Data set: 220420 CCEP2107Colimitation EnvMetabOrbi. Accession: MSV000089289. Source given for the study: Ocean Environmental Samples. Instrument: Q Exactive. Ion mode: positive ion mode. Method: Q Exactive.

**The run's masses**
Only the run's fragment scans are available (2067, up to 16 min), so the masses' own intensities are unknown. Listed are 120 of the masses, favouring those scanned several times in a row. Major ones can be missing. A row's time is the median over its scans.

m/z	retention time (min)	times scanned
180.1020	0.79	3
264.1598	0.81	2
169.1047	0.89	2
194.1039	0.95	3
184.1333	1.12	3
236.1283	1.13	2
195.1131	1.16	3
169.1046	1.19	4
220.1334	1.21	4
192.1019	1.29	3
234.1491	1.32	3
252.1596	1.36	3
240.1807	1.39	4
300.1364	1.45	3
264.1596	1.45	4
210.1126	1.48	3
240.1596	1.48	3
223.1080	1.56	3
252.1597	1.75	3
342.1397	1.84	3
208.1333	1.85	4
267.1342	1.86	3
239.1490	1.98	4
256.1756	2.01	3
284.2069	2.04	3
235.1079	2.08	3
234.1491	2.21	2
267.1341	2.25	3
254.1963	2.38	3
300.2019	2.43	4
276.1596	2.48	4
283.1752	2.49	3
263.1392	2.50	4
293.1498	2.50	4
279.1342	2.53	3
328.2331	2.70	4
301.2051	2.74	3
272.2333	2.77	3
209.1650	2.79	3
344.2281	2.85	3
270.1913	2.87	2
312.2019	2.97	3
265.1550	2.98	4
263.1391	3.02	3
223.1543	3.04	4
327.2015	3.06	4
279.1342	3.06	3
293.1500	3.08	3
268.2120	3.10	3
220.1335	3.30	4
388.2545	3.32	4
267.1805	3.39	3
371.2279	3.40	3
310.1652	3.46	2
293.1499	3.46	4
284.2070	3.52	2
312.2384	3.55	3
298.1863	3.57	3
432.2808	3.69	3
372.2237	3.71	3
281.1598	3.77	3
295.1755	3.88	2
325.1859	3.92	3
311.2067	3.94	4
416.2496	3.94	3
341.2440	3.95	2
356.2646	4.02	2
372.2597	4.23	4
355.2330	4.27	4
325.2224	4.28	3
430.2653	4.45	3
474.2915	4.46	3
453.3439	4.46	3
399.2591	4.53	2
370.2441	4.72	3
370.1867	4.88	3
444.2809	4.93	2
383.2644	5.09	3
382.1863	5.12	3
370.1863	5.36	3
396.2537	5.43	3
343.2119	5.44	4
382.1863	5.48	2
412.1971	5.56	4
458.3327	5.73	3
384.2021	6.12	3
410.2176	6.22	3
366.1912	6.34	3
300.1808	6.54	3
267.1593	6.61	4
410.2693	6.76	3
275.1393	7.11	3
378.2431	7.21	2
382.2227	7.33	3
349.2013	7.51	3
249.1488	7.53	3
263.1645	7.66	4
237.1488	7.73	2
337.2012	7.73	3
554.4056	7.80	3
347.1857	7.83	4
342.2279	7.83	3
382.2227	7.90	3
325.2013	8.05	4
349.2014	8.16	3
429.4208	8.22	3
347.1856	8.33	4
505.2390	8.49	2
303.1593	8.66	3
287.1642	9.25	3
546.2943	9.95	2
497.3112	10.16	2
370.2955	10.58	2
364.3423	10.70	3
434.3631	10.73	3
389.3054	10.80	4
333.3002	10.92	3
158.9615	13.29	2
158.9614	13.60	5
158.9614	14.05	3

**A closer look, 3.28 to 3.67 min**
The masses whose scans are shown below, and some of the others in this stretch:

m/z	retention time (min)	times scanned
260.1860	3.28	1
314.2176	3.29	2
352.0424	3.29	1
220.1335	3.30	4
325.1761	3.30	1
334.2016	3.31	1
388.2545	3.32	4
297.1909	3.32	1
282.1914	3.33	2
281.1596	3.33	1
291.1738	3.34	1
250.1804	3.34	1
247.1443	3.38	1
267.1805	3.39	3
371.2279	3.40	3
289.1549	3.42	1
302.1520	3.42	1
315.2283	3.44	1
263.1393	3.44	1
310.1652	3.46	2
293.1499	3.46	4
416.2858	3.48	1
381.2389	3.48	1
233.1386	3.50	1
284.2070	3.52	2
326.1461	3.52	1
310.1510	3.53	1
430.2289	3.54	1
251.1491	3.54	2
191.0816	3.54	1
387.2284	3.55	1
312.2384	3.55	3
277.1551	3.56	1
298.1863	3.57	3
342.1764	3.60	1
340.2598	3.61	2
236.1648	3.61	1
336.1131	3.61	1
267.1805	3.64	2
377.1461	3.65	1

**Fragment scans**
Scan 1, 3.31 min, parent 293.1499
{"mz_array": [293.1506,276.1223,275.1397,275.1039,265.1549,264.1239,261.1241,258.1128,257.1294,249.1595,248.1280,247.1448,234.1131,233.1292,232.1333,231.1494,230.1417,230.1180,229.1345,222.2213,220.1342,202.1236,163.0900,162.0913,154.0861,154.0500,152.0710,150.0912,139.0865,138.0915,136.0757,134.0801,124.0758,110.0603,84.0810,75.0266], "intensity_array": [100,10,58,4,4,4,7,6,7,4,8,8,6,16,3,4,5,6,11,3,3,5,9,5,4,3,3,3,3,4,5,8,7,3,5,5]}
Ion formula C15H21N2O4+; adduct and structure open.
Peaks:
m/z 84.0810 C5H10N+
m/z 110.0603 C6H8NO+
m/z 124.0758 C7H10NO+
m/z 136.0757 C8H10NO+
m/z 138.0915 C8H12NO+
m/z 139.0865 C7H11N2O+
m/z 150.0912 C9H12NO+
m/z 152.0710 C8H10NO2+
m/z 154.0500 C7H8NO3+
m/z 154.0861 C8H12NO2+
m/z 162.0913 C10H12NO+
m/z 202.1236 C13H16NO+ (loss of C2H5NO3)
m/z 220.1342 C13H18NO2+ (loss of C2H3NO2)
m/z 229.1345 C14H17N2O+ (loss of CH2O2 + H2O)
m/z 230.1180 C14H16NO2+ (loss of CH5NO2)
m/z 231.1494 C14H19N2O+ (loss of CH2O3)
m/z 232.1333 C14H18NO2+ (loss of CH3NO2)
m/z 233.1292 C13H17N2O2+ (loss of C2H4O2)
m/z 234.1131 C13H16NO3+ (loss of C2H5NO)
m/z 247.1448 C14H19N2O2+ (loss of CH2O2)
m/z 248.1280 C14H18NO3+ (loss of CH3NO)
m/z 249.1595 C14H21N2O2+ (loss of CO2)
m/z 257.1294 C15H17N2O2+ (loss of 2 H2O)
m/z 258.1128 C15H16NO3+ (loss of H2O + NH3)
m/z 261.1241 C14H17N2O3+ (loss of CH4O)
m/z 264.1239 C14H18NO4+ (loss of CH3N)
m/z 265.1549 C14H21N2O3+ (loss of CO)
m/z 275.1397 C15H19N2O3+ (loss of H2O)
m/z 293.1506 C15H21N2O4+ (precursor)

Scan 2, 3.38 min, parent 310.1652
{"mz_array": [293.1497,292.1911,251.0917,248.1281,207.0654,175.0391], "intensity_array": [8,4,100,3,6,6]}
[M]+ of C16H24NO5: Sinapine, COc1cc(C=CC(=O)OCC[N+](C)(C)C)cc(OC)c1O. Likely class: Cinnamic acids and derivatives.
Possible structures for C16H24NO5 [M]+ (probability):
Sinapine, COc1cc(C=CC(=O)OCC[N+](C)(C)C)cc(OC)c1O, p=92%
not listed, p=8%
Peaks:
m/z 207.0654 C11H11O4+ (*C(=O)C=Cc1cc(OC)c(O)c(OC)c1)
m/z 251.0917 C13H15O5+ (*CCOC(=O)C=Cc1cc(OC)c(O)c(OC)c1)

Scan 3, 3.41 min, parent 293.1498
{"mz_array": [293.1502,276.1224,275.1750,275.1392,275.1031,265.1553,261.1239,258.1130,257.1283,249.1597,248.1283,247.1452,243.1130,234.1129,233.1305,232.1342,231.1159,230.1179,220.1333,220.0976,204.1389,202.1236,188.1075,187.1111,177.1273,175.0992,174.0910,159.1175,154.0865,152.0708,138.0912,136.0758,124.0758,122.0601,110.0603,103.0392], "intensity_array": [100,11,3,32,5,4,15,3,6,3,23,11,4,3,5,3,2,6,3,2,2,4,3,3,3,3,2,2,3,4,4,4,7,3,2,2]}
Ion C15H21N2O4+, likely [M+H]+ of C15H20N2O4; structure open.
Possible structures for C15H20N2O4 [M+H]+ (probability):
Bripiodionen, CC(C)C1OC(=C2C(=O)C(CC(N)=O)N=C2O)C=CC1C, p=6%
Epiderstatin, CC1CC(C)C(O)=NC1=CC(=O)CC1CC(=O)N=C(O)C1, p=5%
not listed, p=89%
Peaks:
m/z 103.0392 C4H7O3+
m/z 110.0603 C6H8NO+
m/z 122.0601 C7H8NO+
m/z 124.0758 C7H10NO+
m/z 136.0758 C8H10NO+
m/z 138.0912 C8H12NO+
m/z 152.0708 C8H10NO2+
m/z 154.0865 C8H12NO2+
m/z 159.1175 C12H15+
m/z 174.0910 C11H12NO+
m/z 175.0992 C11H13NO+•
m/z 177.1273 C12H17O+
m/z 187.1111 C13H15O+
m/z 188.1075 C12H14NO+
m/z 202.1236 C13H16NO+ (loss of C2H5NO3)
m/z 204.1389 C13H18NO+ (loss of C2H3NO3)
m/z 220.0976 C12H14NO3+ (loss of C3H7NO)
m/z 220.1333 C13H18NO2+ (loss of C2H3NO2)
m/z 230.1179 C14H16NO2+ (loss of CH5NO2)
m/z 232.1342 C14H18NO2+ (loss of CH3NO2)
m/z 234.1129 C13H16NO3+ (loss of C2H5NO)
m/z 243.1130 C14H15N2O2+
m/z 247.1452 C14H19N2O2+ (loss of CH2O2)
m/z 248.1283 C14H18NO3+ (loss of CH3NO)
m/z 249.1597 C14H21N2O2+ (loss of CO2)
m/z 257.1283 C15H17N2O2+ (loss of 2 H2O)
m/z 258.1130 C15H16NO3+ (loss of H2O + NH3)
m/z 261.1239 C14H17N2O3+ (loss of CH4O)
m/z 265.1553 C14H21N2O3+ (loss of CO)
m/z 275.1392 C15H19N2O3+ (loss of H2O)
m/z 276.1224 C15H18NO4+ (loss of NH3)
m/z 293.1502 C15H21N2O4+ (precursor)

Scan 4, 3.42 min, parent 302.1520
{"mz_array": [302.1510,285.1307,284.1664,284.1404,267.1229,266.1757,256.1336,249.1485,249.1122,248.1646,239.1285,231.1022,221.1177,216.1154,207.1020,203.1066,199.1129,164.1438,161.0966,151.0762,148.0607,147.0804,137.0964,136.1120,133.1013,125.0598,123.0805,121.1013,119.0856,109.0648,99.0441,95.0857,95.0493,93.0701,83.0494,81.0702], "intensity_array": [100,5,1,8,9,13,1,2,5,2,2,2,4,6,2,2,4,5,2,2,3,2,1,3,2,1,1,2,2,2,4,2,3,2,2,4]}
Losses from the precursor: H2O to 284.1404, HCl to 266.1757. Low-mass fragments fit 164.1438 C11H18N+, 137.0964 C9H13O+, 136.1120 C9H14N+, 133.1013 C10H13+, 125.0598 C7H9O2+, 123.0805 C8H11O+, 119.0856 C9H11+, 109.0648 C7H9O+, 99.0441 C5H7O2+, 95.0857 C7H11+, 95.0493 C6H7O+, 93.0701 C7H9+, 83.0494 C5H7O+, 81.0702 C6H9+.

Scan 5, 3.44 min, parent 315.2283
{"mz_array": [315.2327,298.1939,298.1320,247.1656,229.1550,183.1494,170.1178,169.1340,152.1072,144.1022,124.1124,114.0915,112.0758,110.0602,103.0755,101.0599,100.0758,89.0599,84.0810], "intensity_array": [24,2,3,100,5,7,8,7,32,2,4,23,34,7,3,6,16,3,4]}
Tentative composition C16H31N2O4+. The call may need more than this one scan.
Peaks:
m/z 100.0758 C5H10NO+
m/z 101.0599 C5H9O2+
m/z 110.0602 C6H8NO+
m/z 112.0758 C6H10NO+
m/z 114.0915 C6H12NO+
m/z 152.1072 C9H14NO+
m/z 169.1340 C9H17N2O+
m/z 170.1178 C9H16NO2+
m/z 183.1494 C10H19N2O+
m/z 229.1550 C11H21N2O3+ (loss of C5H10O)
m/z 247.1656 C11H23N2O4+ (loss of C5H8)

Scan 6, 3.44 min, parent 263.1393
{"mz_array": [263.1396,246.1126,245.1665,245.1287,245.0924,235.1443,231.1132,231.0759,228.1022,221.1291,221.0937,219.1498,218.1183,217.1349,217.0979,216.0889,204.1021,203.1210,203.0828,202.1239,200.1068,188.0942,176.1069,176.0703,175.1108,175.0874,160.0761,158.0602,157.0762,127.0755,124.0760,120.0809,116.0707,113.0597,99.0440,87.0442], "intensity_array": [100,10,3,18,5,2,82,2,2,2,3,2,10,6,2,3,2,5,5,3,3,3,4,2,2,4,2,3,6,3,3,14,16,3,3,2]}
Ion formula C14H19N2O3+; adduct and structure open.
Peaks:
m/z 116.0707 C5H10NO2+
m/z 120.0809 C8H10N+
m/z 157.0762 C10H9N2+
m/z 175.0874 C10H11N2O+ (loss of C4H8O2)
m/z 176.1069 C11H14NO+ (loss of C3H5NO2)
m/z 203.0828 C11H11N2O2+ (loss of C3H8O)
m/z 218.1183 C13H16NO2+ (loss of CH3NO)
m/z 231.1132 C13H15N2O2+ (loss of CH4O)
m/z 245.1287 C14H17N2O2+ (loss of H2O)
m/z 246.1126 C14H16NO3+ (loss of NH3)
m/z 263.1396 C14H19N2O3+ (precursor)

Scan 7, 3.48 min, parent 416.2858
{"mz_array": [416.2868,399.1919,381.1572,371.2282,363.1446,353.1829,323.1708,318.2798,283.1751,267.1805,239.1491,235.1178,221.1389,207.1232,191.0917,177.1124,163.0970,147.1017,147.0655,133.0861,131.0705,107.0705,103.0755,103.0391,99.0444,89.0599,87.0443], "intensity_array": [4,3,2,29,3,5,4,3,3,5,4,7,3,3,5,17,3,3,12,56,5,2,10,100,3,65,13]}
Ion C18H42NO9+, likely [M+NH4]+ of C18H38O9; structure open.
Peaks:
m/z 87.0443 C4H7O2+
m/z 89.0599 C4H9O2+
m/z 103.0391 C4H7O3+
m/z 103.0755 C5H11O2+
m/z 131.0705 C6H11O3+
m/z 133.0861 C6H13O3+
m/z 147.0655 C6H11O4+
m/z 177.1124 C8H17O4+
m/z 191.0917 C8H15O5+
m/z 239.1491 C10H23O6+
m/z 267.1805 C12H27O6+
m/z 371.2282 C16H35O9+ (loss of C2H7N)
m/z 416.2868 C18H42NO9+ (precursor)

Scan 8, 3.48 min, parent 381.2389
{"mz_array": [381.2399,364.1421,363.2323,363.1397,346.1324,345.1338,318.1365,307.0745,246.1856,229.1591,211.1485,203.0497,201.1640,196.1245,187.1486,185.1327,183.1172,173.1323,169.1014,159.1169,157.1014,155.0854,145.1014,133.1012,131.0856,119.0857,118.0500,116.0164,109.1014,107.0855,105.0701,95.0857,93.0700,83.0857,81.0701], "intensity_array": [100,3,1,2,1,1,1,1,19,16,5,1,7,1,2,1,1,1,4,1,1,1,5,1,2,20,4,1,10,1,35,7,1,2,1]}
Tentative formulas, best first: C20H33N2O5+ 0.57. Top candidate: [M+H]+ of C20H32N2O5. Assuming C20H33N2O5+: peaks explained: 246.1856 C16H24NO+, 229.1591 C16H21O+, 201.1640 C15H21+, 187.1486 C14H19+, 169.1014 C13H13+, 145.1014 C11H13+, 131.0856 C10H11+, 119.0857 C9H11+, 118.0500 C4H8NO3+, 109.1014 C8H13+, 105.0701 C8H9+, 95.0857 C7H11+, 83.0857 C6H11+.

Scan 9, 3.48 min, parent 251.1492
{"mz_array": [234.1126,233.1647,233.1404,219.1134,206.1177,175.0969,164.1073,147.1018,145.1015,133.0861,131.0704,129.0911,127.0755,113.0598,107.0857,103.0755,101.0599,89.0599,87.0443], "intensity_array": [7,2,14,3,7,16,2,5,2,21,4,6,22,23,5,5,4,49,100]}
Ion C11H23O6+, likely [M+H]+ of C11H22O6; structure open.
Peaks:
m/z 87.0443 C4H7O2+
m/z 89.0599 C4H9O2+
m/z 101.0599 C5H9O2+
m/z 103.0755 C5H11O2+
m/z 107.0857 C8H11+
m/z 113.0598 C6H9O2+
m/z 127.0755 C7H11O2+
m/z 129.0911 C7H13O2+
m/z 133.0861 C6H13O3+
m/z 147.1018 C7H15O3+
m/z 175.0969 C8H15O4+ (loss of C3H8O2)

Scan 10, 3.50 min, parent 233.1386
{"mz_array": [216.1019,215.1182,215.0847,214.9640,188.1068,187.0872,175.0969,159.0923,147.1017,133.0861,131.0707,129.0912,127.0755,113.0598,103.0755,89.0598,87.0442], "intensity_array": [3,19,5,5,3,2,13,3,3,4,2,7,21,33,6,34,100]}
Elutes with scan 9, and the two masses fit one molecule, C11H22O6, as [M+H]+ there and [M+H-H2O]+ here. From this scan alone: Tentative formulas, best first: C11H21O5+ 0.63. Top candidate: [M+H]+ of C11H20O5. Assuming C11H21O5+: assigned product ions: 175.0969 C8H15O4+, 133.0861 C6H13O3+, 129.0912 C7H13O2+, 127.0755 C7H11O2+, 113.0598 C6H9O2+, 103.0755 C5H11O2+, 89.0598 C4H9O2+, 87.0442 C4H7O2+.

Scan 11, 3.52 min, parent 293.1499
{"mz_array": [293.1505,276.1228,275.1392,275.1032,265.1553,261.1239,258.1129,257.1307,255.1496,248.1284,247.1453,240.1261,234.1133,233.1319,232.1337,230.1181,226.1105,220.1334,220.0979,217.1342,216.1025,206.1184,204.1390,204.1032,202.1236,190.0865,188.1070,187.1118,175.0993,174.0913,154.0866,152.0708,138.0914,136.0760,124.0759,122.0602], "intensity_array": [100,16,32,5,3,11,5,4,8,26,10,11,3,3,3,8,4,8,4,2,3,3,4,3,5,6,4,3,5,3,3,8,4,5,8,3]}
Ion formula C15H21N2O4+; adduct and structure open.
Peaks:
m/z 122.0602 C7H8NO+
m/z 124.0759 C7H10NO+
m/z 136.0760 C8H10NO+
m/z 138.0914 C8H12NO+
m/z 152.0708 C8H10NO2+
m/z 154.0866 C8H12NO2+
m/z 174.0913 C11H12NO+
m/z 175.0993 C11H13NO+•
m/z 187.1118 C13H15O+
m/z 188.1070 C12H14NO+
m/z 190.0865 C11H12NO2+
m/z 202.1236 C13H16NO+ (loss of C2H5NO3)
m/z 204.1390 C13H18NO+ (loss of C2H3NO3)
m/z 206.1184 C12H16NO2+ (loss of C3H5NO2)
m/z 216.1025 C13H14NO2+ (loss of C2H7NO2)
m/z 217.1342 C13H17N2O+ (loss of C2H4O3)
m/z 220.0979 C12H14NO3+ (loss of C3H7NO)
m/z 220.1334 C13H18NO2+ (loss of C2H3NO2)
m/z 226.1105 C14H14N2O+•
m/z 230.1181 C14H16NO2+ (loss of CH5NO2)
m/z 232.1337 C14H18NO2+ (loss of CH3NO2)
m/z 234.1133 C13H16NO3+ (loss of C2H5NO)
m/z 240.1261 C15H16N2O+•
m/z 247.1453 C14H19N2O2+ (loss of CH2O2)
m/z 248.1284 C14H18NO3+ (loss of CH3NO)
m/z 258.1129 C15H16NO3+ (loss of H2O + NH3)
m/z 261.1239 C14H17N2O3+ (loss of CH4O)
m/z 265.1553 C14H21N2O3+ (loss of CO)
m/z 275.1392 C15H19N2O3+ (loss of H2O)
m/z 276.1228 C15H18NO4+ (loss of NH3)
m/z 293.1505 C15H21N2O4+ (precursor)

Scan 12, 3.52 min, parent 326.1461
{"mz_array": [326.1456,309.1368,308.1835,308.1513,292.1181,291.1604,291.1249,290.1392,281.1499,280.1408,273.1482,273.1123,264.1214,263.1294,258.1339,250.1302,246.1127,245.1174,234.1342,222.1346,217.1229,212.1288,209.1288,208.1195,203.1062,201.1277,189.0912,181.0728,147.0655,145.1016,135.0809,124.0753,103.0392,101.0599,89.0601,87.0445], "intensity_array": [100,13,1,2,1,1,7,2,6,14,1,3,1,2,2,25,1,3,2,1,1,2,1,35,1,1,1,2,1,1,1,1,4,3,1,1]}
Tentative composition C12H24NO9+. This scan alone may not settle the call.

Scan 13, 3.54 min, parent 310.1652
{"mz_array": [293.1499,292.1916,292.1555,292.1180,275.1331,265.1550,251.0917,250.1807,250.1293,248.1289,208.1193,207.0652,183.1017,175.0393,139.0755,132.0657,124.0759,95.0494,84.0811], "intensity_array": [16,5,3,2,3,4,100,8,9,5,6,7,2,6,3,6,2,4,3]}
Likely Sinapine, COc1cc(C=CC(=O)OCC[N+](C)(C)C)cc(OC)c1O (C16H24NO5, [M]+). Likely class: Cinnamic acids and derivatives.
Possible structures for C16H24NO5 [M]+ (probability):
Sinapine, COc1cc(C=CC(=O)OCC[N+](C)(C)C)cc(OC)c1O, p=87%
not listed, p=13%
Peaks:
m/z 132.0657 C5H10NO3+
m/z 207.0652 C11H11O4+ (*C(=O)C=Cc1cc(OC)c(O)c(OC)c1)
m/z 248.1289 C14H18NO3+ (loss of C2H6O2)
m/z 251.0917 C13H15O5+ (*CCOC(=O)C=Cc1cc(OC)c(O)c(OC)c1)

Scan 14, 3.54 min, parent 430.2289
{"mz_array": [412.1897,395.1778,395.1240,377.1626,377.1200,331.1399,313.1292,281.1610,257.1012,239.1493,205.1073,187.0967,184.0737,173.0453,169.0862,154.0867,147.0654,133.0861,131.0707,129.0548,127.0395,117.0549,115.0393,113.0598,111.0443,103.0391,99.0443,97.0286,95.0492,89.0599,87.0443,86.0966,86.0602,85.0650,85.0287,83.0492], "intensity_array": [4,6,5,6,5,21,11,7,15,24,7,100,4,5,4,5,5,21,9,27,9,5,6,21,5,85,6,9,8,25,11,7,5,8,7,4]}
Tentative formulas, best first: C17H36NO11+ 0.71. Assuming C17H36NO11+: fragments: 331.1399 C15H23O8+, 313.1292 C15H21O7+, 239.1493 C10H23O6+, 205.1073 C9H17O5+, 187.0967 C9H15O4+, 173.0453 C7H9O5+, 169.0862 C9H13O3+, 154.0867 C8H12NO2+, 147.0654 C6H11O4+, 133.0861 C6H13O3+, 131.0707 C6H11O3+, 129.0548 C6H9O3+, 127.0395 C6H7O3+, 117.0549 C5H9O3+, 115.0393 C5H7O3+, 113.0598 C6H9O2+, 111.0443 C6H7O2+, 103.0391 C4H7O3+, 99.0443 C5H7O2+, 97.0286 C5H5O2+, 95.0492 C6H7O+, 89.0599 C4H9O2+, 87.0443 C4H7O2+, 85.0650 C5H9O+, 85.0287 C4H5O2+, 83.0492 C5H7O+.

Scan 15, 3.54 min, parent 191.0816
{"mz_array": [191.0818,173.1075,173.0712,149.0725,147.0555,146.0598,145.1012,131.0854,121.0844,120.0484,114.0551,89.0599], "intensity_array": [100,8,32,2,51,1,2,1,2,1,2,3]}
Ion C10H11N2O2+, likely [M+H]+ of C10H10N2O2; structure open.
Possible structures for C10H10N2O2 [M+H]+ (probability):
3-(2-Hydroxyethyl)quinazolin-4(3H)-one, O=c1c2ccccc2ncn1CCO, p=10%
2-[(1S)-1-hydroxyethyl]-1H-quinazolin-4-one, CC(O)c1nc(O)c2ccccc2n1, p=5%
not listed, p=85%
Peaks:
m/z 147.0555 C8H7N2O+ (loss of C2H4O)
m/z 173.0712 C10H9N2O+ (loss of H2O)
m/z 191.0818 C10H11N2O2+ (precursor)

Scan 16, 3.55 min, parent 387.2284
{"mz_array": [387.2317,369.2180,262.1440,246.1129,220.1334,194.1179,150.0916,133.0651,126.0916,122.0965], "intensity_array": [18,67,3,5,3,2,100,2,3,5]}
Ion C22H31N2O4+, likely [M+H]+ of C22H30N2O4; structure open.
Peaks:
m/z 122.0965 C8H12N+
m/z 150.0916 C9H12NO+
m/z 246.1129 C14H16NO3+
m/z 369.2180 C22H29N2O3+ (loss of H2O)
m/z 387.2317 C22H31N2O4+ (precursor)

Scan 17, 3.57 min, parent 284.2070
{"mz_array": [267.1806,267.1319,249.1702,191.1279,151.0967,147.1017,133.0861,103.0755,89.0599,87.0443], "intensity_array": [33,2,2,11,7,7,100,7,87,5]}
Ion C12H30NO6+, likely [M+NH4]+ of C12H26O6; structure open. Likely class: Organooxygen compounds.
Possible structures for C12H26O6 [M+NH4]+ (probability):
CC(CO)OCC(C)OCCOCCOCCO (in silico), p=5%
CC(O)COC(C)COCCOCCOCCO (in silico), p=5%
COCCOCCOCCOCCOC(C)CO, p=3%
not listed, p=87%
Peaks:
m/z 87.0443 C4H7O2+
m/z 89.0599 C4H9O2+
m/z 103.0755 C5H11O2+
m/z 133.0861 C6H13O3+
m/z 147.1017 C7H15O3+
m/z 151.0967 C6H15O4+
m/z 191.1279 C9H19O4+
m/z 267.1806 C12H27O6+ (loss of NH3)

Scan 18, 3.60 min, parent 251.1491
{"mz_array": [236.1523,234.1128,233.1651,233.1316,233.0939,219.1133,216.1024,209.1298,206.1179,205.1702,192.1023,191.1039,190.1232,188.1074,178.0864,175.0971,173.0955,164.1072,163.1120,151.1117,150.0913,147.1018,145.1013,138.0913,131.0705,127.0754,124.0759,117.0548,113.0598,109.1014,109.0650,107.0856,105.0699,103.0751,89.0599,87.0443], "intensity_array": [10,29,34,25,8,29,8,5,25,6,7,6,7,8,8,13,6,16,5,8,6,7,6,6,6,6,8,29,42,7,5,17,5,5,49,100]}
Low-mass fragments fit 164.1072 C10H14NO+, 150.0913 C9H12NO+, 147.1018 C7H15O3+, 138.0913 C8H12NO+, 131.0705 C6H11O3+, 124.0759 C7H10NO+, 117.0548 C5H9O3+, 103.0751 C5H11O2+, 89.0599 C4H9O2+, 87.0443 C4H7O2+. Tentative formulas, best first: C11H23O6+ 0.28.

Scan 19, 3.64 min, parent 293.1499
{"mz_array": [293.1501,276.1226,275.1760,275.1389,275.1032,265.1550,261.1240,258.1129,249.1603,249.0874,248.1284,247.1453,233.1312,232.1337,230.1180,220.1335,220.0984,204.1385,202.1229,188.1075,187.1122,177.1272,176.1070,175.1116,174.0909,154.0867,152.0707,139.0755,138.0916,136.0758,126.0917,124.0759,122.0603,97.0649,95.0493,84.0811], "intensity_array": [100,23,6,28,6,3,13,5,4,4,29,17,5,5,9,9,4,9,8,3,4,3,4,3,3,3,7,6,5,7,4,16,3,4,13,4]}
Ion C15H21N2O4+, likely [M+H]+ of C15H20N2O4; structure open.
Possible structures for C15H20N2O4 [M+H]+ (probability):
Epiderstatin, CC1CC(C)C(O)=NC1=CC(=O)CC1CC(=O)N=C(O)C1, p=10%
Bripiodionen, CC(C)C1OC(=C2C(=O)C(CC(N)=O)N=C2O)C=CC1C, p=6%
not listed, p=84%
Peaks:
m/z 84.0811 C5H10N+
m/z 95.0493 C6H7O+
m/z 97.0649 C6H9O+
m/z 122.0603 C7H8NO+
m/z 124.0759 C7H10NO+
m/z 126.0917 C7H12NO+
m/z 136.0758 C8H10NO+
m/z 138.0916 C8H12NO+
m/z 139.0755 C8H11O2+
m/z 152.0707 C8H10NO2+
m/z 154.0867 C8H12NO2+
m/z 174.0909 C11H12NO+
m/z 175.1116 C12H15O+
m/z 176.1070 C11H14NO+
m/z 177.1272 C12H17O+
m/z 187.1122 C13H15O+
m/z 188.1075 C12H14NO+
m/z 202.1229 C13H16NO+ (loss of C2H5NO3)
m/z 204.1385 C13H18NO+ (loss of C2H3NO3)
m/z 220.1335 C13H18NO2+ (loss of C2H3NO2)
m/z 230.1180 C14H16NO2+ (loss of CH5NO2)
m/z 232.1337 C14H18NO2+ (loss of CH3NO2)
m/z 247.1453 C14H19N2O2+ (loss of CH2O2)
m/z 248.1284 C14H18NO3+ (loss of CH3NO)
m/z 249.0874 C12H13N2O4+ (loss of C3H8)
m/z 249.1603 C14H21N2O2+ (loss of CO2)
m/z 258.1129 C15H16NO3+ (loss of H2O + NH3)
m/z 261.1240 C14H17N2O3+ (loss of CH4O)
m/z 265.1550 C14H21N2O3+ (loss of CO)
m/z 275.1389 C15H19N2O3+ (loss of H2O)
m/z 276.1226 C15H18NO4+ (loss of NH3)
m/z 293.1501 C15H21N2O4+ (precursor)

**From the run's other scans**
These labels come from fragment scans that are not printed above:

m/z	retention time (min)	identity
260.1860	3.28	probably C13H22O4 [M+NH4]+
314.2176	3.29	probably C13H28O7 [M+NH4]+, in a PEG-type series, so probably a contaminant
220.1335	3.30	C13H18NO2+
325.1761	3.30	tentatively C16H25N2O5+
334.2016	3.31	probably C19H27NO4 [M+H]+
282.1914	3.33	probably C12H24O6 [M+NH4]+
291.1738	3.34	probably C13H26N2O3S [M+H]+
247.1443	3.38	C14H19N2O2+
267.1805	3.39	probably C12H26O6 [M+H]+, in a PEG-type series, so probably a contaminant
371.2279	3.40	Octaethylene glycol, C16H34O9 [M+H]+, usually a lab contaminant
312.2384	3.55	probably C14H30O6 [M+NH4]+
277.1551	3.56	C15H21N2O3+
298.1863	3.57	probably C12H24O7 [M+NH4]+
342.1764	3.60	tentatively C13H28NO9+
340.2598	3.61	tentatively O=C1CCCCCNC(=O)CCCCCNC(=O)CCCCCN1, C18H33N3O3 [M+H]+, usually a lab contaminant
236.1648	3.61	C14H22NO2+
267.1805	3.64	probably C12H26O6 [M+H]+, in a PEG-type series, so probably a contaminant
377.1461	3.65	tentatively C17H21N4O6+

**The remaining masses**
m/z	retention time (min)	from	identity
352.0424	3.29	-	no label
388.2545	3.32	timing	probably [M+NH4]+ of the molecule that gives 371.2279 (Octaethylene glycol), usually a lab contaminant
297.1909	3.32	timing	probably [M+H]+ of the molecule that gives 314.2176 (C13H28O7), in a PEG-type series, so probably a contaminant
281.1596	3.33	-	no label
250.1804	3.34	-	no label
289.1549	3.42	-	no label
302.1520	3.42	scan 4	no label
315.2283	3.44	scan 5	tentatively C16H31N2O4+
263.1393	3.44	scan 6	C14H19N2O3+
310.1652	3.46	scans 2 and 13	Sinapine, C16H24NO5 [M]+
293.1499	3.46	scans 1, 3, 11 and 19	probably C15H20N2O4 [M+H]+
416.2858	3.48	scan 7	probably C18H38O9 [M+NH4]+
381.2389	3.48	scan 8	no label
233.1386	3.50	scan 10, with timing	probably [M+H-H2O]+ of the molecule that gives 251.1491 (C11H22O6)
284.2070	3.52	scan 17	probably C12H26O6 [M+NH4]+, in a PEG-type series, so probably a contaminant
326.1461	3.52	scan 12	tentatively C12H24NO9+
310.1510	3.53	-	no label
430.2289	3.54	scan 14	no label
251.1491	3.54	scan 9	probably C11H22O6 [M+H]+
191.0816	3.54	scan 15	probably C10H10N2O2 [M+H]+
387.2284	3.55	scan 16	probably C22H30N2O4 [M+H]+
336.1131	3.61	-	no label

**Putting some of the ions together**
- At 3.29 min, 2 masses probably come from one molecule, C13H28O7, in a PEG-type series, so probably a contaminant: 314.2176 [M+NH4]+ and 297.1909 [M+H]+.
- At 3.40 min, 2 masses probably come from one molecule, Octaethylene glycol (C16H34O9), usually a lab contaminant: 371.2279 [M+H]+ and 388.2545 [M+NH4]+.
- At 3.54 min, 2 masses probably come from one molecule, C11H22O6: 251.1491 [M+H]+ and 233.1386 [M+H-H2O]+.